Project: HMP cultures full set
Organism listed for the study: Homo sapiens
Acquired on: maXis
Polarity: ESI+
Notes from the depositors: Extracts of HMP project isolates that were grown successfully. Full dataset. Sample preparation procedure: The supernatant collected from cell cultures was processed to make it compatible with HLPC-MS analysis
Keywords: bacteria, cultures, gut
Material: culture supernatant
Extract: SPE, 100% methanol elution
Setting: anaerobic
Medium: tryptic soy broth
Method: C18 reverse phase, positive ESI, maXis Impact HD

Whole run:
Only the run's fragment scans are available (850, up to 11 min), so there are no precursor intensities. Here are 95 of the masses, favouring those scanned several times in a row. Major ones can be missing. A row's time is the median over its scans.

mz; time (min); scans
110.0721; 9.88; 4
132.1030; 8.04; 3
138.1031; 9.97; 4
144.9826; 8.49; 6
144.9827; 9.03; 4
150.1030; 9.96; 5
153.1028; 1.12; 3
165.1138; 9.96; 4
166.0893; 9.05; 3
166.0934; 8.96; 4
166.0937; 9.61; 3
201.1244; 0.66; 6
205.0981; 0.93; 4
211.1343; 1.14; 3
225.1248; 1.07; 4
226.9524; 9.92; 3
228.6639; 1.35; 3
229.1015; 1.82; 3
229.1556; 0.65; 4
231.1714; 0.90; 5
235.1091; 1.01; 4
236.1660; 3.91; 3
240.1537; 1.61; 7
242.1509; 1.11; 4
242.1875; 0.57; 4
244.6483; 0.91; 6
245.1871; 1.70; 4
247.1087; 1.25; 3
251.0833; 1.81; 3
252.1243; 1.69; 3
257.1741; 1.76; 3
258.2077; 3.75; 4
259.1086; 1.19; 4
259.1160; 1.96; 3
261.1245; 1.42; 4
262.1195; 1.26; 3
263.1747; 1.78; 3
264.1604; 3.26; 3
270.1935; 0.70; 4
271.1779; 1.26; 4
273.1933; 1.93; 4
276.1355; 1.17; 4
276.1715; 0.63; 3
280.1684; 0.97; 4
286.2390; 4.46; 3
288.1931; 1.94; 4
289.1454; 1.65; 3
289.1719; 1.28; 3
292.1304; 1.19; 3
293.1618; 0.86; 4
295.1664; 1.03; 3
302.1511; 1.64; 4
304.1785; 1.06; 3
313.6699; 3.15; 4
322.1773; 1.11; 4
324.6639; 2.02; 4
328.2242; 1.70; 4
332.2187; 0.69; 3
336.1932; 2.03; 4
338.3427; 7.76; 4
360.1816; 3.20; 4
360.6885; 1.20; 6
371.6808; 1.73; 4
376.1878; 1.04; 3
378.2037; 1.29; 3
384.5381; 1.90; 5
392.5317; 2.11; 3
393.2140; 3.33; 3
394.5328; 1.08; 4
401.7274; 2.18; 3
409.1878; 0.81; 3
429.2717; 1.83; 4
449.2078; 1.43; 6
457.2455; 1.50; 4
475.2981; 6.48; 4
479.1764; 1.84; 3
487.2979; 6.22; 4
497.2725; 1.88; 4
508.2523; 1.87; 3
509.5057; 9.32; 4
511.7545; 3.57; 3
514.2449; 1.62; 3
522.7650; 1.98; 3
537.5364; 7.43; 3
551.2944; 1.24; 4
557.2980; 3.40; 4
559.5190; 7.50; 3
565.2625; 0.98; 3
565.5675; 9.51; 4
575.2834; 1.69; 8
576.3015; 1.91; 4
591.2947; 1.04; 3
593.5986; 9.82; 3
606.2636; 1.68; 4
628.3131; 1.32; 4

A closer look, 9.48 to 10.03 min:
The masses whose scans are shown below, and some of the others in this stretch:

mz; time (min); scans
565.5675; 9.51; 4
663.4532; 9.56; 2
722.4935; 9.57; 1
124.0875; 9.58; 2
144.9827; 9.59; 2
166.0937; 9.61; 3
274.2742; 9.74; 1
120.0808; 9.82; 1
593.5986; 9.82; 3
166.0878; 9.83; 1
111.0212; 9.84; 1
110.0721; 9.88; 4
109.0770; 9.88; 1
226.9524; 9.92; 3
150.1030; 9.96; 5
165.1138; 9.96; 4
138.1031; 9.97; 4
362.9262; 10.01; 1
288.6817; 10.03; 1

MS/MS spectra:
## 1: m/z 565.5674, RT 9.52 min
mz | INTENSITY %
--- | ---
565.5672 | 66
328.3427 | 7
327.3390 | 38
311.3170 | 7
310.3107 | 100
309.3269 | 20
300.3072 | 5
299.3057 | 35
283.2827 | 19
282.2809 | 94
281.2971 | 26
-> [M+H]+ of C36H72N2O2; probably N-[2-(hexadecanoylamino)ethyl]octadecanamide, CCCCCCCCCCCCCCCCCC(=O)NCCNC(=O)CCCCCCCCCCCCCCC or a near isomer. (p = 0.73). Class: Fatty Acyls.
Peak formulas, by exact mass: m/z 565.5672 precursor | m/z 327.3390 C20H43N2O+ | m/z 310.3107 C20H40NO+ | m/z 309.3269 C20H41N2+ | m/z 299.3057 C18H39N2O+ | m/z 282.2809 C18H36NO+ | m/z 281.2971 C18H37N2+

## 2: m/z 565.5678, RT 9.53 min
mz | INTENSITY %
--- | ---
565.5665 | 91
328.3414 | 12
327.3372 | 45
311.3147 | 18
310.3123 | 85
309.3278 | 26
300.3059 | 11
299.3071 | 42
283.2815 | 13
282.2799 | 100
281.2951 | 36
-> [M+H]+ of C36H72N2O2; probably N-[2-(hexadecanoylamino)ethyl]octadecanamide, CCCCCCCCCCCCCCCCCC(=O)NCCNC(=O)CCCCCCCCCCCCCCC or a near isomer. (p = 0.73). Class: Fatty Acyls.
Peak formulas, by exact mass: m/z 565.5665 precursor | m/z 327.3372 C20H43N2O+ | m/z 310.3123 C20H40NO+ | m/z 309.3278 C20H41N2+ | m/z 299.3071 C18H39N2O+ | m/z 282.2799 C18H36NO+ | m/z 281.2951 C18H37N2+

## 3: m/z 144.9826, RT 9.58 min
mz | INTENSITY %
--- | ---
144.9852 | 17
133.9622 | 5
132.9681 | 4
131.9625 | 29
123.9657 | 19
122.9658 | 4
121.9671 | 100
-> Likely inorganic or metal-containing ion. (p = 0.80)

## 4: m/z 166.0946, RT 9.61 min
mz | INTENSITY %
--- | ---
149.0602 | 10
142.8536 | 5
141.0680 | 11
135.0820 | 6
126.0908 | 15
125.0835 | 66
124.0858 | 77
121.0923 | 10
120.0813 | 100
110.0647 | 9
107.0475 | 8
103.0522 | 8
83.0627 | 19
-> No annotation.

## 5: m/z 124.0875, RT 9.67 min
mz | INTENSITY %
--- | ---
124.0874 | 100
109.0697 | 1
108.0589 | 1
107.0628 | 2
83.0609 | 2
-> The ion is C6H10N3+.

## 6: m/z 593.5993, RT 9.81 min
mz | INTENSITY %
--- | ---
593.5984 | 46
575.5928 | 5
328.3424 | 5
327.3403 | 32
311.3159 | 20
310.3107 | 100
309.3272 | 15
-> Tentatively CCCCCCCCCCCCCCCCCC(=O)NCCNC(=O)CCCCCCCCCCCCCCCCC or a related isomer (C38H76N2O2, [M+H]+). (p = 0.61). Class: Fatty Acyls. A better scan would help confirm this.
Peak formulas, by exact mass: m/z 593.5984 precursor | m/z 575.5928 C38H75N2O+ loss of H2O | m/z 327.3403 C20H43N2O+ | m/z 310.3107 C20H40NO+ | m/z 309.3272 C20H41N2+

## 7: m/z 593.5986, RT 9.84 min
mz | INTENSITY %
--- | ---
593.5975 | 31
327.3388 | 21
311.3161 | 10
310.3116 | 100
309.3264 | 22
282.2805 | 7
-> [M+H]+ of C38H76N2O2; probably CCCCCCCCCCCCCCCCCC(=O)NCCNC(=O)CCCCCCCCCCCCCCCCC or a near isomer. (p = 0.73). Class: Fatty Acyls.
Peak formulas, by exact mass: m/z 593.5975 precursor | m/z 327.3388 C20H43N2O+ | m/z 310.3116 C20H40NO+ | m/z 309.3264 C20H41N2+ | m/z 282.2805 C18H36NO+

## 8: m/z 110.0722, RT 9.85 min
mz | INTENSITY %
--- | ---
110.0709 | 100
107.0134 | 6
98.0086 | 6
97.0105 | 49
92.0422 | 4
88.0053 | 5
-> C5H8N3+; most likely C5H7N3 as [M+H]+. No structure assigned.

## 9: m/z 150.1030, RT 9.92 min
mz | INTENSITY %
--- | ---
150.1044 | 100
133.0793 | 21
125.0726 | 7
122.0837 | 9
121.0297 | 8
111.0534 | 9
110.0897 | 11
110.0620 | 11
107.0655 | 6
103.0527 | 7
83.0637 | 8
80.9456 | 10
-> Ion formula probably C8H12N3+. A better scan would help confirm this.

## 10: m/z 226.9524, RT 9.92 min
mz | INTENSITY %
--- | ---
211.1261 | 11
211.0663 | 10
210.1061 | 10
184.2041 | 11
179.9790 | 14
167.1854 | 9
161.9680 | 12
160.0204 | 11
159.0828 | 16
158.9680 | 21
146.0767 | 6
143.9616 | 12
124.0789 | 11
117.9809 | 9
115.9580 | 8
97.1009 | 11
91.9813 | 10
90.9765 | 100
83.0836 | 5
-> Likely salt cluster ion. A better scan would help confirm this. (p = 0.95)

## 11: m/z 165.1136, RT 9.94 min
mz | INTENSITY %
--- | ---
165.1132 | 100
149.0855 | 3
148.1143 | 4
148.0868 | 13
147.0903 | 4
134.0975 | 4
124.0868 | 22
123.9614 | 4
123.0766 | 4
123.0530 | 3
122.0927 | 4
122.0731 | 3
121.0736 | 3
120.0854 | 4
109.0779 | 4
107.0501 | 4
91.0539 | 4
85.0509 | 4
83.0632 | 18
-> Ion formula probably C8H13N4+.

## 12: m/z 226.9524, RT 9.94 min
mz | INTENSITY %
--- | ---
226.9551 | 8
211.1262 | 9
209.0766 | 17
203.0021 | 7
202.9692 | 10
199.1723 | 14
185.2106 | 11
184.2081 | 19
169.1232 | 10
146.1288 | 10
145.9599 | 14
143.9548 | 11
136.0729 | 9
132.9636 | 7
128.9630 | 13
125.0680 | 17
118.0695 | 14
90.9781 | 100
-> Likely salt cluster ion. A better scan would help confirm this. (p = 0.95)

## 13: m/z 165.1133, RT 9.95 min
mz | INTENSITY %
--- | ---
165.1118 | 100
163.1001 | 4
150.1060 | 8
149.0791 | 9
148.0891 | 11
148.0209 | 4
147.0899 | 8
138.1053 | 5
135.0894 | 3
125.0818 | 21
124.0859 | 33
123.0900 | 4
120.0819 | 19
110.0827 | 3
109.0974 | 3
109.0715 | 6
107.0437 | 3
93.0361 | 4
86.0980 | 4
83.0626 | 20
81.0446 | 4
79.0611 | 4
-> The ion at 83.0626 would be the monomer if this is a proton-bound dimer. Fragments with one fitting formula: 86.0980 C5H12N+, 81.0446 C4H5N2+.

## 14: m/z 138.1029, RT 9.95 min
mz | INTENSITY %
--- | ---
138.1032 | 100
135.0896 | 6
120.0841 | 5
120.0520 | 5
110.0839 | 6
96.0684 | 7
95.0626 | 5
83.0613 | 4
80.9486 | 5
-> C7H12N3+; most likely C7H11N3 as [M+H]+. No structure assigned.

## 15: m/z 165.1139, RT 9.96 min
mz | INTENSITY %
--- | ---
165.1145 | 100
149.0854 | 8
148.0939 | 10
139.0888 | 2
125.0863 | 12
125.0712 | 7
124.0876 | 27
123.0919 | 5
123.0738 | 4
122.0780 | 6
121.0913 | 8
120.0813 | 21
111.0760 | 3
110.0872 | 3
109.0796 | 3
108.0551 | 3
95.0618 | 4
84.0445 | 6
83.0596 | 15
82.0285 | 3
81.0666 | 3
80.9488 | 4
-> Ion formula probably C8H13N4+. A better scan would help confirm this.

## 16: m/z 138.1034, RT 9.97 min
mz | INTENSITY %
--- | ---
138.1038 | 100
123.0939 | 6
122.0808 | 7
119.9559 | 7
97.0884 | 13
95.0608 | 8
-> C7H12N3+; most likely C7H11N3 as [M+H]+. No structure assigned. A better scan would help confirm this. (p = 0.79).
Ranked candidates for C7H11N3 [M+H]+: 3-(3-methylimidazol-4-yl)propan-1-imine, Cn1cncc1CCC=N (37%) | none of these (63%)
Peak formulas, by exact mass: m/z 138.1038 precursor | m/z 95.0608 C5H7N2+ loss of C2H5N

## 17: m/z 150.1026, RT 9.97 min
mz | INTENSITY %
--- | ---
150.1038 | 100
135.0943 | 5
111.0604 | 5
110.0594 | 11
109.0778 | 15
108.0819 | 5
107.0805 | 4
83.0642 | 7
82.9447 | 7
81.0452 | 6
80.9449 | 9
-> Ion formula probably C8H12N3+.

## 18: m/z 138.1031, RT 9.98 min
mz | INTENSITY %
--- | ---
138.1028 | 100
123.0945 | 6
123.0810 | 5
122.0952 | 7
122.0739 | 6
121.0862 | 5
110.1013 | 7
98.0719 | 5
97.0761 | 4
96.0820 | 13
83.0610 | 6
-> Ion formula probably C7H12N3+.

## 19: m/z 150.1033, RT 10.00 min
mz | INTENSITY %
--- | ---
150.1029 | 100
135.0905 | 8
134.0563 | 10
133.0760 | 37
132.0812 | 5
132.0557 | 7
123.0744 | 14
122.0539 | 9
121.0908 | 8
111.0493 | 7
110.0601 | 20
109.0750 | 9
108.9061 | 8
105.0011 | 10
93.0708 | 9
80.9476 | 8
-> Ion formula probably C8H12N3+. A better scan would help confirm this.

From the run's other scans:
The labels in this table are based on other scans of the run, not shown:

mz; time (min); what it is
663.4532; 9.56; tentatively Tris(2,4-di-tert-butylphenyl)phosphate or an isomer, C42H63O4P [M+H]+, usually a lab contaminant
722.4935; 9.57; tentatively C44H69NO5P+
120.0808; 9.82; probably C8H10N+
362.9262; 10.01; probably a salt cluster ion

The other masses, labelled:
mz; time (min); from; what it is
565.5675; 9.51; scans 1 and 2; likely N-[2-(hexadecanoylamino)ethyl]octadecanamide or an isomer, C36H72N2O2 [M+H]+, usually a lab contaminant
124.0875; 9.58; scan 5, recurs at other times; probably C6H10N3+ (perhaps background, or a peak's tail)
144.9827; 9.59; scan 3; probably an inorganic or metal-containing ion
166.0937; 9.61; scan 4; unknown
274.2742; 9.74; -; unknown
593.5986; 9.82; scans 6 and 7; likely CCCCCCCCCCCCCCCCCC(=O)NCCNC(=O)CCCCCCCCCCCCCCCCC or an isomer, C38H76N2O2 [M+H]+, usually a lab contaminant
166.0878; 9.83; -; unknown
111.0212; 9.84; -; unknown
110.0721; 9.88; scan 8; probably C5H7N3 [M+H]+
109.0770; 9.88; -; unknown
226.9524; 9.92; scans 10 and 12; probably a salt cluster ion
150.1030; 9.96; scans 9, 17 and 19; tentatively C8H12N3+
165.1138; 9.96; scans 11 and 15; tentatively C8H13N4+
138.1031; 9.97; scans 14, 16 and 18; probably C7H11N3 [M+H]+
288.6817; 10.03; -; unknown